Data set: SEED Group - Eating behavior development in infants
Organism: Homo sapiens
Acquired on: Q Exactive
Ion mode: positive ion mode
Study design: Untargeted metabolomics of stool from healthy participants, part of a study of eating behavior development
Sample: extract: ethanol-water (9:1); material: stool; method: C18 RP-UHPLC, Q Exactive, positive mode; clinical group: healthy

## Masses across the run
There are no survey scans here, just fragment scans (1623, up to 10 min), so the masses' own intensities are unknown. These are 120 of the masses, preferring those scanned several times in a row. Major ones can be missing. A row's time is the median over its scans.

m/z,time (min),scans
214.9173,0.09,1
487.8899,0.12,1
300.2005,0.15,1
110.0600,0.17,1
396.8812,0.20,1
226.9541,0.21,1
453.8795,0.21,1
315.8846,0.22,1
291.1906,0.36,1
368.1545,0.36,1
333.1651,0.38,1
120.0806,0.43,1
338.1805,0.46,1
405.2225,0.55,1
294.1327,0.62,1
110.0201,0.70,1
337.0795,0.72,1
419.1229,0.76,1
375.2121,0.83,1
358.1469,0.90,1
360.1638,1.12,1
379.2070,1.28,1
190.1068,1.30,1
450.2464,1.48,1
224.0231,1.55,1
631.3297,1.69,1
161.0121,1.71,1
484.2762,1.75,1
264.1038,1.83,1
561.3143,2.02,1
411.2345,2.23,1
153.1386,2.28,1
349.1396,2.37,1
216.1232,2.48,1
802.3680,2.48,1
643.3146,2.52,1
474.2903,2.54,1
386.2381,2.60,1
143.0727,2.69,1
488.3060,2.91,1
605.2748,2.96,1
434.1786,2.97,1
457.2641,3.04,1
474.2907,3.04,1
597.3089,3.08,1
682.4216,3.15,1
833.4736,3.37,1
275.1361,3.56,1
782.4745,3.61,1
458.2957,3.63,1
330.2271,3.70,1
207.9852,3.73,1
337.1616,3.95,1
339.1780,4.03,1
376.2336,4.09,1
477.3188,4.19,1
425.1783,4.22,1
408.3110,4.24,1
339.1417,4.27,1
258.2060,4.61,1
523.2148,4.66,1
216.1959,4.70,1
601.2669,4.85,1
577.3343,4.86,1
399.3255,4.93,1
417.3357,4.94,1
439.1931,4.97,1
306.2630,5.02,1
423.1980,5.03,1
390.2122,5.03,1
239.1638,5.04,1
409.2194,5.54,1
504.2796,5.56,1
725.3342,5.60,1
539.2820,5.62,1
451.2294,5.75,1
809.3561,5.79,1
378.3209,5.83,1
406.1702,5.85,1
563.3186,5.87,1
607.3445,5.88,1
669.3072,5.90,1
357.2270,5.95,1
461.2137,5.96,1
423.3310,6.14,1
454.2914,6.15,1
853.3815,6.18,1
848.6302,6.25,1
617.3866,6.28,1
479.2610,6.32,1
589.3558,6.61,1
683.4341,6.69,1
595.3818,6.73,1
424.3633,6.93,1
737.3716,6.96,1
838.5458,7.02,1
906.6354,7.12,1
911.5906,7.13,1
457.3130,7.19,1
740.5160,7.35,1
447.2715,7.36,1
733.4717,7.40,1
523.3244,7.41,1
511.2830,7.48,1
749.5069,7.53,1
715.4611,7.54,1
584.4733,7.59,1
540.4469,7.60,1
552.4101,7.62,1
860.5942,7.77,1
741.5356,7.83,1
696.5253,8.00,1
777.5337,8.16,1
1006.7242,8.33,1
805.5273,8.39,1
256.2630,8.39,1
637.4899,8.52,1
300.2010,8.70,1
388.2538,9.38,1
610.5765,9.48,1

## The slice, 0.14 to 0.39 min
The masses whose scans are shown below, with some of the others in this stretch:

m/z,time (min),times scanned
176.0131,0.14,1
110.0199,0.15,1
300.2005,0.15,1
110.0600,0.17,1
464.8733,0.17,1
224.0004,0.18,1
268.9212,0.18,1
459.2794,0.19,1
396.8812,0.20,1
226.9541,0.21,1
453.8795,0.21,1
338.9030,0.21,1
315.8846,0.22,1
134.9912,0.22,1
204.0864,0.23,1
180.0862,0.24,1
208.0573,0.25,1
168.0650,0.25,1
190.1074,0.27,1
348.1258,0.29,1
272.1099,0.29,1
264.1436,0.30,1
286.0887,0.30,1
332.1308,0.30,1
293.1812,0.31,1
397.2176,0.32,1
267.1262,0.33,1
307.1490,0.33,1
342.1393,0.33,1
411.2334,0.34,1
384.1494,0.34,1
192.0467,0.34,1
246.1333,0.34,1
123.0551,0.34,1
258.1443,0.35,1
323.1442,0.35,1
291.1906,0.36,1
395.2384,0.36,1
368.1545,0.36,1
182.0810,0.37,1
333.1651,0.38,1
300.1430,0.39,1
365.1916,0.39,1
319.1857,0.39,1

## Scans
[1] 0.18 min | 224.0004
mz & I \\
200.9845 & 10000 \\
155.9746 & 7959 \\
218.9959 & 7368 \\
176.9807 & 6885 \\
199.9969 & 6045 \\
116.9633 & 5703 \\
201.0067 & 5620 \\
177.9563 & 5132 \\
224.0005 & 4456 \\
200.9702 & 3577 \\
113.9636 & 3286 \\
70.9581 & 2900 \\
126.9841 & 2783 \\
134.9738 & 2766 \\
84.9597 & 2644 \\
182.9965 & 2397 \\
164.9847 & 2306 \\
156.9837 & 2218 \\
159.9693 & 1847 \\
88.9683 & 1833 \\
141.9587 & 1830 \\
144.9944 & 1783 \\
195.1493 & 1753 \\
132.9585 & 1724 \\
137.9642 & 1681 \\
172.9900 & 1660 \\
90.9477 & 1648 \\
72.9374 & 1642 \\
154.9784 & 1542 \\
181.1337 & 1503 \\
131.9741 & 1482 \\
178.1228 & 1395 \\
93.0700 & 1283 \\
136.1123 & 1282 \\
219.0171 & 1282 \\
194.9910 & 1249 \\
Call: Reads as inorganic or metal-containing ion.

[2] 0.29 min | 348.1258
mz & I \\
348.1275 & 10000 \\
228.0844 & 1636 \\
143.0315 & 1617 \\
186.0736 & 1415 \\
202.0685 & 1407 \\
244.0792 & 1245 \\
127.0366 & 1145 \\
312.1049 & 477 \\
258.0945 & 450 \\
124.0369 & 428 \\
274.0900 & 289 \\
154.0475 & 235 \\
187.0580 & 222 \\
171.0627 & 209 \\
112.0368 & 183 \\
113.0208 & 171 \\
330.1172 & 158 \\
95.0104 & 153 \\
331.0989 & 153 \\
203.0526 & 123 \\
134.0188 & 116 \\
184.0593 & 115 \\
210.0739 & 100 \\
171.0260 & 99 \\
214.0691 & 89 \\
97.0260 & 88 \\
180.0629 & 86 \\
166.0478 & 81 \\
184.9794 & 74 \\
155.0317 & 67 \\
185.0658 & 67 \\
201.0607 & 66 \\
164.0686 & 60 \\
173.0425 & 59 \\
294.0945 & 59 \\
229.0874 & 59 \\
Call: Likely formula C12H23NO9 ([M+Na]+, ion C12H23NNaO9+).
Annotated peaks:
  m/z 95.0104 C3H4NaO2+
  m/z 97.0260 C3H6NaO2+
  m/z 112.0368 C3H7NNaO2+
  m/z 113.0208 C3H6NaO3+
  m/z 124.0369 C4H7NNaO2+
  m/z 127.0366 C4H8NaO3+
  m/z 143.0315 C4H8NaO4+
  m/z 154.0475 C5H9NNaO3+
  m/z 155.0317 C5H8NaO4+
  m/z 166.0478 C6H9NNaO3+
  m/z 171.0260 C5H8NaO5+
  m/z 171.0627 C6H12NaO4+
  m/z 180.0629 C7H11NNaO3+
  m/z 185.0658 C5H13O7+
  m/z 186.0736 C6H13NNaO4+
  m/z 187.0580 C6H12NaO5+
  m/z 201.0607 C5H13O8+
  m/z 202.0685 C6H13NNaO5+
  m/z 203.0526 C6H12NaO6+
  m/z 210.0739 C8H13NNaO4+
  m/z 214.0691 C7H13NNaO5+
  m/z 228.0844 C8H15NNaO5+
  m/z 244.0792 C8H15NNaO6+
  m/z 258.0945 C9H17NNaO6+ (loss of C3H6O3)
  m/z 274.0900 C9H17NNaO7+ (loss of C3H6O2)
  m/z 331.0989 C12H20NaO9+ (loss of NH3)
  m/z 348.1275 C12H23NNaO9+ precursor

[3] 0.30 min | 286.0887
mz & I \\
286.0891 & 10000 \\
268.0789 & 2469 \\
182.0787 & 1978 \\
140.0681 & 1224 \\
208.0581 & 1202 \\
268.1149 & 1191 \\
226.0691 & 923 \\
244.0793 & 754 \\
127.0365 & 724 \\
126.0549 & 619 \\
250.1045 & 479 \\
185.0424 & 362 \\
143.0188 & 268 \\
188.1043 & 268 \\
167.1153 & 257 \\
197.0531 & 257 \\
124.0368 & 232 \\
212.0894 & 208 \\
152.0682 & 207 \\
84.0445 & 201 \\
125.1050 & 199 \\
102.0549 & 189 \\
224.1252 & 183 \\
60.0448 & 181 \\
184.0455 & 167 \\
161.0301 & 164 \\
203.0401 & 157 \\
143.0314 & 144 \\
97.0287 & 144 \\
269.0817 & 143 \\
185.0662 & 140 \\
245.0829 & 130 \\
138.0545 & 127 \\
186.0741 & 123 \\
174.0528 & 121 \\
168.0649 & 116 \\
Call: Likely formula C10H17NO7 ([M+Na]+, ion C10H17NNaO7+).
Annotated peaks:
  m/z 60.0448 C2H6NO+
  m/z 84.0445 C4H6NO+
  m/z 97.0287 C5H5O2+
  m/z 102.0549 C4H8NO2+
  m/z 124.0368 C4H7NNaO2+
  m/z 126.0549 C6H8NO2+
  m/z 127.0365 C4H8NaO3+
  m/z 138.0545 C7H8NO2+
  m/z 140.0681 C5H11NNaO2+
  m/z 143.0314 C4H8NaO4+
  m/z 152.0682 C6H11NNaO2+
  m/z 168.0649 C8H10NO3+
  m/z 182.0787 C7H13NNaO3+
  m/z 184.0455 C4H10NO7+
  m/z 185.0424 C6H10NaO5+
  m/z 185.0662 C5H13O7+
  m/z 186.0741 C6H13NNaO4+
  m/z 208.0581 C8H11NNaO4+ (loss of C2H6O3)
  m/z 212.0894 C8H15NNaO4+ (loss of C2H2O3)
  m/z 226.0691 C8H13NNaO5+ (loss of C2H4O2)
  m/z 244.0793 C8H15NNaO6+ (loss of C2H2O)
  m/z 268.0789 C10H15NNaO6+ (loss of H2O)
  m/z 286.0891 C10H17NNaO7+ precursor

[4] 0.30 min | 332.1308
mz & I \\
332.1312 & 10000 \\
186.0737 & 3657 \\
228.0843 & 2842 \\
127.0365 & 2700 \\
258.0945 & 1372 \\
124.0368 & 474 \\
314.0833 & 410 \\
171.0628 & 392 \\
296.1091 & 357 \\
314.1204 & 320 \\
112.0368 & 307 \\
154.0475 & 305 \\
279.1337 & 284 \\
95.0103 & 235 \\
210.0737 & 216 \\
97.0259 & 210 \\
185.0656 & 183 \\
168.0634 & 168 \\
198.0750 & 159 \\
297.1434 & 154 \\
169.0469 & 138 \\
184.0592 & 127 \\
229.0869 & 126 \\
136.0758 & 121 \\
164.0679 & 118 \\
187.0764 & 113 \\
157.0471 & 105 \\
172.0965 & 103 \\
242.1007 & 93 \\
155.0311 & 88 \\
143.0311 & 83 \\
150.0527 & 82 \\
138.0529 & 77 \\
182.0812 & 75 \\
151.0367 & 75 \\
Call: Ion formula probably C12H23NNaO8+. This ion alone may not settle the call.
Annotated peaks:
  m/z 95.0103 C3H4NaO2+
  m/z 97.0259 C3H6NaO2+
  m/z 112.0368 C3H7NNaO2+
  m/z 124.0368 C4H7NNaO2+
  m/z 127.0365 C4H8NaO3+
  m/z 154.0475 C5H9NNaO3+
  m/z 168.0634 C6H11NNaO3+
  m/z 171.0628 C6H12NaO4+
  m/z 185.0656 C5H13O7+
  m/z 186.0737 C6H13NNaO4+
  m/z 198.0750 C9H12NO4+
  m/z 210.0737 C8H13NNaO4+
  m/z 228.0843 C8H15NNaO5+
  m/z 258.0945 C9H17NNaO6+ (loss of C3H6O2)
  m/z 314.1204 C12H21NNaO7+ (loss of H2O)
  m/z 332.1312 C12H23NNaO8+ precursor

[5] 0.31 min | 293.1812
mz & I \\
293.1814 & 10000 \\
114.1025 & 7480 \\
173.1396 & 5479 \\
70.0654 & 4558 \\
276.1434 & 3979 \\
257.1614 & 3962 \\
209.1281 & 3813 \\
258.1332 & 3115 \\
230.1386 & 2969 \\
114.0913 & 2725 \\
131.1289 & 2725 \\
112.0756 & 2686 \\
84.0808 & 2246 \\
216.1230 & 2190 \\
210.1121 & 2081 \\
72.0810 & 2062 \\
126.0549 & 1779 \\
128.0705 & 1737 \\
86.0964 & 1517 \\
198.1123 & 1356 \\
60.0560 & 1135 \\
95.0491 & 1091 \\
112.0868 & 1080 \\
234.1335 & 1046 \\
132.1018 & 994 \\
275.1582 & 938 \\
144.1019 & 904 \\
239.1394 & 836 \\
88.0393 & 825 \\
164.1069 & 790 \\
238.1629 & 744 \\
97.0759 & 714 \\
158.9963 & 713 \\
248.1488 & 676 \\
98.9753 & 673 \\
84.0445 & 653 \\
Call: Likely formula C11H24N4O5 ([M+H]+, ion C11H25N4O5+). This scan alone may not settle the call.
Structure candidates for C11H24N4O5 [M+H]+, most likely first:
  NC(N)=NCCCCNCC(=O)C(O)C(O)C(O)CO (in silico), p=8%
  NC(N)=NCCCCNC(C=O)C(O)C(O)C(O)CO (in silico), p=4%
  other, p=88%
Annotated peaks:
  m/z 70.0654 C4H8N+
  m/z 72.0810 C4H10N+
  m/z 84.0445 C4H6NO+
  m/z 84.0808 C5H10N+
  m/z 86.0964 C5H12N+
  m/z 88.0393 C3H6NO2+
  m/z 95.0491 C6H7O+
  m/z 97.0759 C5H9N2+
  m/z 112.0756 C6H10NO+
  m/z 112.0868 C5H10N3+
  m/z 114.0913 C6H12NO+
  m/z 114.1025 C5H12N3+
  m/z 126.0549 C6H8NO2+
  m/z 128.0705 C6H10NO2+
  m/z 131.1289 C5H15N4+
  m/z 132.1018 C6H14NO2+
  m/z 144.1019 C7H14NO2+
  m/z 164.1069 C10H14NO+
  m/z 173.1396 C7H17N4O+
  m/z 198.1123 C10H16NO3+
  m/z 216.1230 C10H18NO4+ (loss of CH7N3O)
  m/z 234.1335 C10H20NO5+ (loss of CH5N3)
  m/z 257.1614 C11H21N4O3+ (loss of 2 H2O)
  m/z 293.1814 C11H25N4O5+ precursor

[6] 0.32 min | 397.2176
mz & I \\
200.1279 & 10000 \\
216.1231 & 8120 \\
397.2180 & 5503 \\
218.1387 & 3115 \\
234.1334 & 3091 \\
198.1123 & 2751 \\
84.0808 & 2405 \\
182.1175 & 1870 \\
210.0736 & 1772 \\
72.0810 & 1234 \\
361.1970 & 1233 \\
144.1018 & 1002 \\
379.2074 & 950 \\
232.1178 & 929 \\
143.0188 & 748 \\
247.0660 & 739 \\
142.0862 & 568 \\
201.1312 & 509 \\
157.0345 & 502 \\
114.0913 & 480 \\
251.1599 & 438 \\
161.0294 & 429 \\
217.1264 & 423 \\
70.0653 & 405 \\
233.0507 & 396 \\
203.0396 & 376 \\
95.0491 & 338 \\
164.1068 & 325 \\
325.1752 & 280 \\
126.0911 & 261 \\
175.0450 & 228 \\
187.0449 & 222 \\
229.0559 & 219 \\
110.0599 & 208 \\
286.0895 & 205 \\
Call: Ion formula probably C16H33N2O9+.
Annotated peaks:
  m/z 70.0653 C4H8N+
  m/z 72.0810 C4H10N+
  m/z 84.0808 C5H10N+
  m/z 114.0913 C6H12NO+
  m/z 142.0862 C7H12NO2+
  m/z 144.1018 C7H14NO2+
  m/z 182.1175 C10H16NO2+
  m/z 198.1123 C10H16NO3+
  m/z 200.1279 C10H18NO3+
  m/z 216.1231 C10H18NO4+
  m/z 218.1387 C10H20NO4+
  m/z 232.1178 C10H18NO5+
  m/z 234.1334 C10H20NO5+
  m/z 251.1599 C10H23N2O5+
  m/z 361.1970 C16H29N2O7+ (loss of 2 H2O)
  m/z 379.2074 C16H31N2O8+ (loss of H2O)
  m/z 397.2180 C16H33N2O9+ precursor

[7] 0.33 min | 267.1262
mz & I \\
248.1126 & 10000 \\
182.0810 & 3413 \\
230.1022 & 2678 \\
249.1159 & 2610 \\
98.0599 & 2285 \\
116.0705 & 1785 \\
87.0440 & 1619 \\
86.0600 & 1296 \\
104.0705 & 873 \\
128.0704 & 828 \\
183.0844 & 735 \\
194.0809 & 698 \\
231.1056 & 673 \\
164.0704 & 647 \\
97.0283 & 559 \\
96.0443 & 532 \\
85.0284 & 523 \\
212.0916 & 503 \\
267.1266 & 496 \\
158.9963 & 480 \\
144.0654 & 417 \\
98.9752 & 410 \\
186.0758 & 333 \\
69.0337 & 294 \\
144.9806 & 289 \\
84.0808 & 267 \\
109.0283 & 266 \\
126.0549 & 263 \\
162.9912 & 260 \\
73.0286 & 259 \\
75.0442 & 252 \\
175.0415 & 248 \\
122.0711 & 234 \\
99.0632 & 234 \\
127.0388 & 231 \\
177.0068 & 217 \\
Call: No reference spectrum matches. No formula scored well. By mass alone: 98.0599 C5H8NO+, 96.0443 C5H6NO+, 87.0440 C4H7O2+, 86.0600 C4H8NO+.

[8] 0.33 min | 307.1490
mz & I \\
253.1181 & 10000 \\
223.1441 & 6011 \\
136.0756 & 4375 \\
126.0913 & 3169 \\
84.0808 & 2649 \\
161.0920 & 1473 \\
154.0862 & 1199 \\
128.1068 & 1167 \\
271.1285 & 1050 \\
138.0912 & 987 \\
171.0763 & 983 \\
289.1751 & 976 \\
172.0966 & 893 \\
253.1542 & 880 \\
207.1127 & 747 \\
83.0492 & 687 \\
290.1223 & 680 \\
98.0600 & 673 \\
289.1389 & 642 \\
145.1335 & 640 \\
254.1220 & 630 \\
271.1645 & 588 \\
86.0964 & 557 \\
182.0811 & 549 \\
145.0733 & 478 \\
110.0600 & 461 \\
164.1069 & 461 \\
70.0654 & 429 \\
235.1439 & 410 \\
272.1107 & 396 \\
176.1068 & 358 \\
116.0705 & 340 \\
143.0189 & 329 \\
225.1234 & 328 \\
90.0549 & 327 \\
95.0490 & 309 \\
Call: Likely formula C12H22N2O7 ([M+H]+, ion C12H23N2O7+). This scan alone may not settle the call.
Structure candidates for C12H22N2O7 [M+H]+, most likely first:
  4-amino-4,6-dideoxyglucose-alanopine, CC(NC(C)C(=O)NC1C(C)OC(O)C(O)C1O)C(=O)O, p=32%
  other, p=68%
Annotated peaks:
  m/z 70.0654 C4H8N+
  m/z 83.0492 C5H7O+
  m/z 84.0808 C5H10N+
  m/z 86.0964 C5H12N+
  m/z 98.0600 C5H8NO+
  m/z 110.0600 C6H8NO+
  m/z 126.0913 C7H12NO+
  m/z 128.1068 C7H14NO+
  m/z 136.0756 C8H10NO+
  m/z 138.0912 C8H12NO+
  m/z 145.1335 C7H17N2O+
  m/z 154.0862 C8H12NO2+
  m/z 161.0920 C6H13N2O3+
  m/z 164.1069 C10H14NO+
  m/z 171.0763 C7H11N2O3+
  m/z 172.0966 C8H14NO3+
  m/z 182.0811 C9H12NO3+
  m/z 207.1127 C11H15N2O2+
  m/z 253.1181 C12H17N2O4+ (loss of 3 H2O)
  m/z 271.1285 C12H19N2O5+ (loss of 2 H2O)
  m/z 289.1389 C12H21N2O6+ (loss of H2O)
  m/z 290.1223 C12H20NO7+ (loss of NH3)

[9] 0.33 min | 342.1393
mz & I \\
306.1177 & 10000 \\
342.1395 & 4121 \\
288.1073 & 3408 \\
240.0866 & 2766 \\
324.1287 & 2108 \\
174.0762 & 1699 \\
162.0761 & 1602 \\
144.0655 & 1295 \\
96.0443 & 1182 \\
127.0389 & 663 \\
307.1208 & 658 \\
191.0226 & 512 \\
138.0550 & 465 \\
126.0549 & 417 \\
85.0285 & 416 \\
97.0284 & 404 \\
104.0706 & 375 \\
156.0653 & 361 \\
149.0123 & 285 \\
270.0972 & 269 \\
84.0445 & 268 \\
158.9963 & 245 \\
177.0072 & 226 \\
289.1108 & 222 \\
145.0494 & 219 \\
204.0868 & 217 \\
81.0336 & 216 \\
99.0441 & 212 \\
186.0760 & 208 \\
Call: Likely formula C12H23NO10 ([M+H]+, ion C12H24NO10+).
Structure candidates for C12H23NO10 [M+H]+, most likely first:
  O=CC(O)C(O)C(O)C(O)CNC(C=O)C(O)C(O)C(O)CO (in silico), p=7%
  O=C(CNC1C(O)OC(CO)C(O)C1O)C(O)C(O)C(O)CO, p=6%
  NC(C=O)C(O)C(OC1OC(CO)C(O)C(O)C1O)C(O)CO, p=4%
  NC1C(OC(C(O)C=O)C(O)C(O)CO)OC(CO)C(O)C1O, p=4%
  other, p=79%
Annotated peaks:
  m/z 85.0285 C4H5O2+
  m/z 96.0443 C5H6NO+
  m/z 97.0284 C5H5O2+
  m/z 126.0549 C6H8NO2+
  m/z 127.0389 C6H7O3+
  m/z 138.0550 C7H8NO2+
  m/z 144.0655 C6H10NO3+
  m/z 162.0761 C6H12NO4+
  m/z 174.0762 C7H12NO4+
  m/z 240.0866 C11H14NO5+
  m/z 288.1073 C12H18NO7+ (loss of 3 H2O)
  m/z 306.1177 C12H20NO8+ (loss of 2 H2O)
  m/z 324.1287 C12H22NO9+ (loss of H2O)
  m/z 342.1395 C12H24NO10+ precursor

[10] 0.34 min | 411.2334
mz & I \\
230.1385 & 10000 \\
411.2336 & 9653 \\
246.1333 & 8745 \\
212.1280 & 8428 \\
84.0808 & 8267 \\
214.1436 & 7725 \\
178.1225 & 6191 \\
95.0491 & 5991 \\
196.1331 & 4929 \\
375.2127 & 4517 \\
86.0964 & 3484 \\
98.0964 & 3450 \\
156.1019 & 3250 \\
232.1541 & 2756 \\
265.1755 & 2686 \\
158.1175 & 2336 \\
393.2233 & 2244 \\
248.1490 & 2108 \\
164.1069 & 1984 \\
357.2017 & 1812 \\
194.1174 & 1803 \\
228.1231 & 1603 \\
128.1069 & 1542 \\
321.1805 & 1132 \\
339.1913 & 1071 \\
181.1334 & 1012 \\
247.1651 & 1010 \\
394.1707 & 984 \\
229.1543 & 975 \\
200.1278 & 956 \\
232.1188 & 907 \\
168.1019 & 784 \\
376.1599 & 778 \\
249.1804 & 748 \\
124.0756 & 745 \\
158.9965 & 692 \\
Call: Likely formula C17H34N2O9 ([M+H]+, ion C17H35N2O9+).
Annotated peaks:
  m/z 84.0808 C5H10N+
  m/z 86.0964 C5H12N+
  m/z 95.0491 C6H7O+
  m/z 98.0964 C6H12N+
  m/z 124.0756 C7H10NO+
  m/z 128.1069 C7H14NO+
  m/z 156.1019 C8H14NO2+
  m/z 158.1175 C8H16NO2+
  m/z 164.1069 C10H14NO+
  m/z 168.1019 C9H14NO2+
  m/z 178.1225 C11H16NO+
  m/z 181.1334 C10H17N2O+
  m/z 194.1174 C11H16NO2+
  m/z 196.1331 C11H18NO2+
  m/z 200.1278 C10H18NO3+
  m/z 212.1280 C11H18NO3+
  m/z 214.1436 C11H20NO3+
  m/z 229.1543 C11H21N2O3+
  m/z 230.1385 C11H20NO4+
  m/z 232.1188 C10H18NO5+
  m/z 232.1541 C11H22NO4+
  m/z 246.1333 C11H20NO5+
  m/z 247.1651 C11H23N2O4+
  m/z 248.1490 C11H22NO5+
  m/z 249.1804 C11H25N2O4+
  m/z 265.1755 C11H25N2O5+
  m/z 321.1805 C17H25N2O4+
  m/z 339.1913 C17H27N2O5+
  m/z 357.2017 C17H29N2O6+ (loss of 3 H2O)
  m/z 375.2127 C17H31N2O7+ (loss of 2 H2O)
  m/z 393.2233 C17H33N2O8+ (loss of H2O)
  m/z 411.2336 C17H35N2O9+ precursor

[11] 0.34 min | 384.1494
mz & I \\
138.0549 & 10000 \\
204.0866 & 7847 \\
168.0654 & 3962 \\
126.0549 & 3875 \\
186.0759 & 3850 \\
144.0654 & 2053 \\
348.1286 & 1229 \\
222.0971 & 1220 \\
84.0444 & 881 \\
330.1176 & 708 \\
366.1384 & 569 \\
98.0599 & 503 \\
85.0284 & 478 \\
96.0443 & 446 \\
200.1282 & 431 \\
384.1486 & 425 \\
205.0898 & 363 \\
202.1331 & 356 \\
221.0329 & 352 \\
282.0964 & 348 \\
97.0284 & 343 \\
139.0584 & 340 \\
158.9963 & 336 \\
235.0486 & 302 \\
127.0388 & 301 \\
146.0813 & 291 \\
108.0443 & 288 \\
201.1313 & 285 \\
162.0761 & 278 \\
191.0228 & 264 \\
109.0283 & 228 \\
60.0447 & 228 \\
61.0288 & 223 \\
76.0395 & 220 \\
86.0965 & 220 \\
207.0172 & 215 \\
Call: Gal.beta.1-4GlcNAc, CC(=O)NC1C(O)OC(CO)C(OC2OC(CO)C(O)C(O)C2O)C1O or a close isomer (C14H25NO11, [M+H]+). Class: Organooxygen compounds.
Structure candidates for C14H25NO11 [M+H]+, most likely first:
  Gal.beta.1-4GlcNAc, CC(=O)NC1C(O)OC(CO)C(OC2OC(CO)C(O)C(O)C2O)C1O, p=27%
  Glycan Lacto-N-biose, CC(=O)NC1C(O)OC(CO)C(O)C1OC1OC(CO)C(O)C(O)C1O, p=14%
  beta-Galp-(1->6)-GlcNAcp, CC(=O)NC1C(O)OC(COC2OC(CO)C(O)C(O)C2O)C(O)C1O, p=7%
  beta-GalpNAc-(1->2)-Galp, CC(=O)NC1C(OC2C(O)OC(CO)C(O)C2O)OC(CO)C(O)C1O, p=3%
  other, p=49%
Annotated peaks:
  m/z 84.0444 C4H6NO+
  m/z 85.0284 C4H5O2+
  m/z 96.0443 C5H6NO+
  m/z 98.0599 C5H8NO+
  m/z 126.0549 C6H8NO2+
  m/z 138.0549 C7H8NO2+
  m/z 144.0654 C6H10NO3+
  m/z 168.0654 C8H10NO3+
  m/z 186.0759 C8H12NO4+
  m/z 200.1282 C10H18NO3+
  m/z 204.0866 C8H14NO5+
  m/z 222.0971 C8H16NO6+
  m/z 330.1176 C14H20NO8+ (loss of 3 H2O)
  m/z 348.1286 C14H22NO9+ (loss of 2 H2O)
  m/z 366.1384 C14H24NO10+ (loss of H2O)
  m/z 384.1486 C14H26NO11+ precursor

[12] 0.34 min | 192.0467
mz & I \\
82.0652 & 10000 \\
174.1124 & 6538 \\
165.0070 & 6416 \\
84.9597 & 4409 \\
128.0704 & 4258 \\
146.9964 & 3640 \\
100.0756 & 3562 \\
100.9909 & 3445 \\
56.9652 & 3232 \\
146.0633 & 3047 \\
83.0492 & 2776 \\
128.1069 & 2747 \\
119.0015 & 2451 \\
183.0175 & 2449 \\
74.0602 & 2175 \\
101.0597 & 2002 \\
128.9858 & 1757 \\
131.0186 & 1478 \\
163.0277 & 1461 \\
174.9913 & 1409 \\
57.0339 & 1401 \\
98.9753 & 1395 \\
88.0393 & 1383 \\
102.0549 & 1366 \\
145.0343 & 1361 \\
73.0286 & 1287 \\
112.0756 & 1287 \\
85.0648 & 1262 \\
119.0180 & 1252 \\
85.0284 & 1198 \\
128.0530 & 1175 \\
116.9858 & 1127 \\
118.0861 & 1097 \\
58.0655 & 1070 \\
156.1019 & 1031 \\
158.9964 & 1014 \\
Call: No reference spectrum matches. No formula scored well.

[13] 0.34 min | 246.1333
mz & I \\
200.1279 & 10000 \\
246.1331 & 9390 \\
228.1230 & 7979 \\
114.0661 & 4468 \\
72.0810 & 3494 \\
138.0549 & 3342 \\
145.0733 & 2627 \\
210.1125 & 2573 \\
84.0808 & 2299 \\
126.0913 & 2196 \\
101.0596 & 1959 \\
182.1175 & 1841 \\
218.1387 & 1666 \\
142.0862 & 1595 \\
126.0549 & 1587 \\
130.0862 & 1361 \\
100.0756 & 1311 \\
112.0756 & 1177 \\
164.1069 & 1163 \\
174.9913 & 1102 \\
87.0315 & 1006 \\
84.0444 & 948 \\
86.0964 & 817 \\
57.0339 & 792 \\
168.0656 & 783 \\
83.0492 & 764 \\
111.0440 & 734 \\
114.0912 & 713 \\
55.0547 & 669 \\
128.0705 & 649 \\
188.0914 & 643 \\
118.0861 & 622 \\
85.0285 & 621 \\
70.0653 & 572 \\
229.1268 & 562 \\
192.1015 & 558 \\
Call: Ion formula C11H20NO5+; adduct and structure open. Class: Carboxylic acids and derivatives.
Annotated peaks:
  m/z 55.0547 C4H7+
  m/z 57.0339 C3H5O+
  m/z 70.0653 C4H8N+
  m/z 72.0810 C4H10N+
  m/z 83.0492 C5H7O+
  m/z 84.0444 C4H6NO+
  m/z 84.0808 C5H10N+
  m/z 85.0285 C4H5O2+
  m/z 86.0964 C5H12N+
  m/z 100.0756 C5H10NO+
  m/z 101.0596 C5H9O2+
  m/z 111.0440 C6H7O2+
  m/z 112.0756 C6H10NO+
  m/z 114.0912 C6H12NO+
  m/z 118.0861 C5H12NO2+
  m/z 126.0549 C6H8NO2+
  m/z 126.0913 C7H12NO+
  m/z 128.0705 C6H10NO2+
  m/z 130.0862 C6H12NO2+
  m/z 142.0862 C7H12NO2+
  m/z 164.1069 C10H14NO+
  m/z 168.0656 C8H10NO3+
  m/z 182.1175 C10H16NO2+ (loss of CH2O2 + H2O)
  m/z 188.0914 C8H14NO4+ (loss of C3H6O)
  m/z 192.1015 C11H14NO2+ (loss of 3 H2O)
  m/z 200.1279 C10H18NO3+ (loss of CH2O2)
  m/z 210.1125 C11H16NO3+ (loss of 2 H2O)
  m/z 218.1387 C10H20NO4+ (loss of CO)
  m/z 228.1230 C11H18NO4+ (loss of H2O)
  m/z 246.1331 C11H20NO5+ precursor

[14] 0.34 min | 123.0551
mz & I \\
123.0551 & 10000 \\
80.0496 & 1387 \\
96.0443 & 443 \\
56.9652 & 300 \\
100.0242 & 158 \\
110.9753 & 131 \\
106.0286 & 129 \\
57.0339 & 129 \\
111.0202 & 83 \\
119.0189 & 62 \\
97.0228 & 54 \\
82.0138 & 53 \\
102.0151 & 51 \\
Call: Tentatively Nicotinamide, NC(=O)c1cccnc1 or a related isomer (C6H6N2O, [M+H]+). Class: Pyridines and derivatives.
Structure candidates for C6H6N2O [M+H]+, most likely first:
  Nicotinamide, NC(=O)c1cccnc1, p=43%
  Isonicotinamide, NC(=O)c1ccncc1, p=4%
  other, p=53%
Annotated peaks:
  m/z 57.0339 C3H5O+ (loss of C3H2N2)
  m/z 80.0496 C5H6N+ (loss of HNCO)
  m/z 96.0443 C5H6NO+ (loss of HCN)
  m/z 106.0286 C6H4NO+ (loss of NH3)
  m/z 123.0551 C6H7N2O+ precursor

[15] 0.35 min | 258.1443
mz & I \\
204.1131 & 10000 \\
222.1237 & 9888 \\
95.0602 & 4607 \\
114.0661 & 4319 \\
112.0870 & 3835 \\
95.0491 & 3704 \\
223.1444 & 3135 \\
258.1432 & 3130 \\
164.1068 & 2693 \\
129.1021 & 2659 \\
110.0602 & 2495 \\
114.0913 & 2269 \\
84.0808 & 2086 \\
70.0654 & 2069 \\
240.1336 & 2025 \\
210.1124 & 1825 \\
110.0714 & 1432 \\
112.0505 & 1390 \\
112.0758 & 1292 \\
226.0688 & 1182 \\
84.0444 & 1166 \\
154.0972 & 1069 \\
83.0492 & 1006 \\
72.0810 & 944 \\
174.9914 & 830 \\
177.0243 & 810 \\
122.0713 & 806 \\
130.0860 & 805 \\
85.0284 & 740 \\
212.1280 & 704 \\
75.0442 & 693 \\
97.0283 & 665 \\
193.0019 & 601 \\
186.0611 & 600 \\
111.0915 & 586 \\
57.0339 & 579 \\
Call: Likely formula C11H19N3O4 ([M+H]+, ion C11H20N3O4+).
Annotated peaks:
  m/z 57.0339 C3H5O+
  m/z 70.0654 C4H8N+
  m/z 72.0810 C4H10N+
  m/z 75.0442 C3H7O2+
  m/z 83.0492 C5H7O+
  m/z 84.0444 C4H6NO+
  m/z 84.0808 C5H10N+
  m/z 85.0284 C4H5O2+
  m/z 95.0491 C6H7O+
  m/z 95.0602 C5H7N2+
  m/z 97.0283 C5H5O2+
  m/z 110.0602 C6H8NO+
  m/z 110.0714 C5H8N3+
  m/z 111.0915 C6H11N2+
  m/z 112.0505 C4H6N3O+
  m/z 112.0758 C6H10NO+
  m/z 112.0870 C5H10N3+
  m/z 114.0661 C4H8N3O+
  m/z 114.0913 C6H12NO+
  m/z 122.0713 C6H8N3+
  m/z 129.1021 C6H13N2O+
  m/z 130.0860 C6H12NO2+
  m/z 154.0972 C7H12N3O+
  m/z 164.1068 C10H14NO+ (loss of CH6N2O3)
  m/z 204.1131 C11H14N3O+ (loss of 3 H2O)
  m/z 222.1237 C11H16N3O2+ (loss of 2 H2O)
  m/z 240.1336 C11H18N3O3+ (loss of H2O)
  m/z 258.1432 C11H20N3O4+ precursor

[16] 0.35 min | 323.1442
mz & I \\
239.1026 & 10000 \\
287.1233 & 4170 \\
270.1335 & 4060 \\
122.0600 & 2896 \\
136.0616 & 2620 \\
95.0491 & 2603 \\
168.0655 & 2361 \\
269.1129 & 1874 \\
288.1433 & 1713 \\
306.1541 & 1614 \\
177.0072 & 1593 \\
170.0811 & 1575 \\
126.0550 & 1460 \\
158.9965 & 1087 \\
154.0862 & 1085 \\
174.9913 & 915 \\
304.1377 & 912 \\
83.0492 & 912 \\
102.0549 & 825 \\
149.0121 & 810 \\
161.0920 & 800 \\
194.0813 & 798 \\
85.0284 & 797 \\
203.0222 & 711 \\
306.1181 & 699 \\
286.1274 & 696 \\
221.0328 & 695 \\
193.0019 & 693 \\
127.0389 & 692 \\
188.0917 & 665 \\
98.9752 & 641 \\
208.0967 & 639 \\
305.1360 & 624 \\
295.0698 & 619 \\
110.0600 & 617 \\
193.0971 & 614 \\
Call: Ion formula C12H23N2O8+; adduct and structure open.
Annotated peaks:
  m/z 83.0492 C5H7O+
  m/z 85.0284 C4H5O2+
  m/z 95.0491 C6H7O+
  m/z 102.0549 C4H8NO2+
  m/z 110.0600 C6H8NO+
  m/z 122.0600 C7H8NO+
  m/z 126.0550 C6H8NO2+
  m/z 127.0389 C6H7O3+
  m/z 154.0862 C8H12NO2+
  m/z 161.0920 C6H13N2O3+
  m/z 168.0655 C8H10NO3+
  m/z 170.0811 C8H12NO3+
  m/z 188.0917 C8H14NO4+
  m/z 193.0971 C10H13N2O2+
  m/z 194.0813 C10H12NO3+
  m/z 208.0967 C11H14NO3+
  m/z 239.1026 C11H15N2O4+
  m/z 269.1129 C12H17N2O5+ (loss of 3 H2O)
  m/z 287.1233 C12H19N2O6+ (loss of 2 H2O)
  m/z 306.1181 C12H20NO8+ (loss of NH3)

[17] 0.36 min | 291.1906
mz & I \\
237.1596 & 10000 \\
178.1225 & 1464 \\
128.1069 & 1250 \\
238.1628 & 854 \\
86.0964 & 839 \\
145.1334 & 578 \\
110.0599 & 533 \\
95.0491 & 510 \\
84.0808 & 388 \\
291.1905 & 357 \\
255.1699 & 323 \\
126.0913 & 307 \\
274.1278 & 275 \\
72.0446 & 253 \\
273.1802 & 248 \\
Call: Likely formula C13H26N2O5 ([M+H]+, ion C13H27N2O5+).
Annotated peaks:
  m/z 86.0964 C5H12N+
  m/z 95.0491 C6H7O+
  m/z 110.0599 C6H8NO+
  m/z 128.1069 C7H14NO+
  m/z 145.1334 C7H17N2O+
  m/z 178.1225 C11H16NO+
  m/z 237.1596 C13H21N2O2+ (loss of 3 H2O)
  m/z 291.1905 C13H27N2O5+ precursor

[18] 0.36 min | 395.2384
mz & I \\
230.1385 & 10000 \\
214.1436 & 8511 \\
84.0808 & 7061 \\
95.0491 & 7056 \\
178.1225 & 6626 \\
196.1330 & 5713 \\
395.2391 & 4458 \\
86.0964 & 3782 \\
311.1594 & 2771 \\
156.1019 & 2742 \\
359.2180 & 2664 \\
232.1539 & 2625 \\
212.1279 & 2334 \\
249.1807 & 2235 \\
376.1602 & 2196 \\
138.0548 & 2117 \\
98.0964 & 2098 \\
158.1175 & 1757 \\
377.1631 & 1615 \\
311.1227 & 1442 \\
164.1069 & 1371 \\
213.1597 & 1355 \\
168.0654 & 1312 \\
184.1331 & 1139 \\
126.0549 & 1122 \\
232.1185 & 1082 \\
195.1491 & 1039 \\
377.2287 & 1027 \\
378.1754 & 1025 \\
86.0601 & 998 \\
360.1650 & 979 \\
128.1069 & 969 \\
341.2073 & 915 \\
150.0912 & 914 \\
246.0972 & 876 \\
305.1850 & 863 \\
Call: Likely formula C17H34N2O8 ([M+H]+, ion C17H35N2O8+).
Annotated peaks:
  m/z 84.0808 C5H10N+
  m/z 86.0601 C4H8NO+
  m/z 86.0964 C5H12N+
  m/z 95.0491 C6H7O+
  m/z 98.0964 C6H12N+
  m/z 126.0549 C6H8NO2+
  m/z 128.1069 C7H14NO+
  m/z 138.0548 C7H8NO2+
  m/z 150.0912 C9H12NO+
  m/z 156.1019 C8H14NO2+
  m/z 158.1175 C8H16NO2+
  m/z 164.1069 C10H14NO+
  m/z 168.0654 C8H10NO3+
  m/z 178.1225 C11H16NO+
  m/z 184.1331 C10H18NO2+
  m/z 195.1491 C11H19N2O+
  m/z 196.1330 C11H18NO2+
  m/z 212.1279 C11H18NO3+
  m/z 213.1597 C11H21N2O2+
  m/z 214.1436 C11H20NO3+
  m/z 230.1385 C11H20NO4+
  m/z 232.1185 C10H18NO5+
  m/z 232.1539 C11H22NO4+
  m/z 249.1807 C11H25N2O4+
  m/z 305.1850 C17H25N2O3+
  m/z 311.1594 C15H23N2O5+
  m/z 341.2073 C17H29N2O5+ (loss of 3 H2O)
  m/z 359.2180 C17H31N2O6+ (loss of 2 H2O)
  m/z 377.2287 C17H33N2O7+ (loss of H2O)
  m/z 395.2391 C17H35N2O8+ precursor

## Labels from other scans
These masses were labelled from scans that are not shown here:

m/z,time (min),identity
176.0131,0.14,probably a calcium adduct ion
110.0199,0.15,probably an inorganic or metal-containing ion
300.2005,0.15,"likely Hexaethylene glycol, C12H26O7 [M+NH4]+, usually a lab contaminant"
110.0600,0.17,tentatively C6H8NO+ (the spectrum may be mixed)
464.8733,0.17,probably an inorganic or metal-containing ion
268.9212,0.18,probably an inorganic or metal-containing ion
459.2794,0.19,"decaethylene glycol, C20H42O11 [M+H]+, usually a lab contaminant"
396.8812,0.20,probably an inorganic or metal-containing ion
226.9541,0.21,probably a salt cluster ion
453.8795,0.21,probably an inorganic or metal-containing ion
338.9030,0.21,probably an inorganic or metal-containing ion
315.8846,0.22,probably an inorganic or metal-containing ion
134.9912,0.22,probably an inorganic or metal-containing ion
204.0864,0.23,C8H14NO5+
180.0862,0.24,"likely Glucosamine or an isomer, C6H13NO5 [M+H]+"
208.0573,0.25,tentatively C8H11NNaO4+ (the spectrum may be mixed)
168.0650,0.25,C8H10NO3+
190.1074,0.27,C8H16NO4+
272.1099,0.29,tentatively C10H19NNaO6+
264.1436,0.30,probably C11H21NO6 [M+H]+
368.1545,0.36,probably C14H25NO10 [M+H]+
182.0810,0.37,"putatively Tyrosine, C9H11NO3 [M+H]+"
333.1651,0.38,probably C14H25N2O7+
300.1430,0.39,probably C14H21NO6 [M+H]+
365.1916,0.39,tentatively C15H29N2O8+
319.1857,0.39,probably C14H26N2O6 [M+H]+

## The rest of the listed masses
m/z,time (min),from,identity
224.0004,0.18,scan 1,probably an inorganic or metal-containing ion
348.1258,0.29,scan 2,probably C12H23NO9 [M+Na]+
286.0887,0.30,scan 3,probably C10H17NO7 [M+Na]+
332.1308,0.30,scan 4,tentatively C12H23NNaO8+
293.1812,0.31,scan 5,probably C11H24N4O5 [M+H]+
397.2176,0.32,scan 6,tentatively C16H33N2O9+
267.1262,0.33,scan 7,not assigned
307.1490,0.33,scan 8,probably C12H22N2O7 [M+H]+
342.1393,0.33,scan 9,probably C12H23NO10 [M+H]+
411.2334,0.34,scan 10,probably C17H34N2O9 [M+H]+
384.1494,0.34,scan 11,"Gal.beta.1-4GlcNAc or an isomer, C14H25NO11 [M+H]+"
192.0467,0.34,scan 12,not assigned
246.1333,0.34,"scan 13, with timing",probably [M+H-H2O]+ of the molecule that gives 264.1436 (C11H21NO6)
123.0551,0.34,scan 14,"tentatively Nicotinamide or an isomer, C6H6N2O [M+H]+"
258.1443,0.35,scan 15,probably C11H19N3O4 [M+H]+
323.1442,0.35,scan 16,C12H23N2O8+
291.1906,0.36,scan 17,probably C13H26N2O5 [M+H]+
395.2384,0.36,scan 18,probably C17H34N2O8 [M+H]+

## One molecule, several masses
- At 0.30 min, 2 masses probably come from one molecule, C11H21NO6: 264.1436 [M+H]+ and 246.1333 [M+H-H2O]+.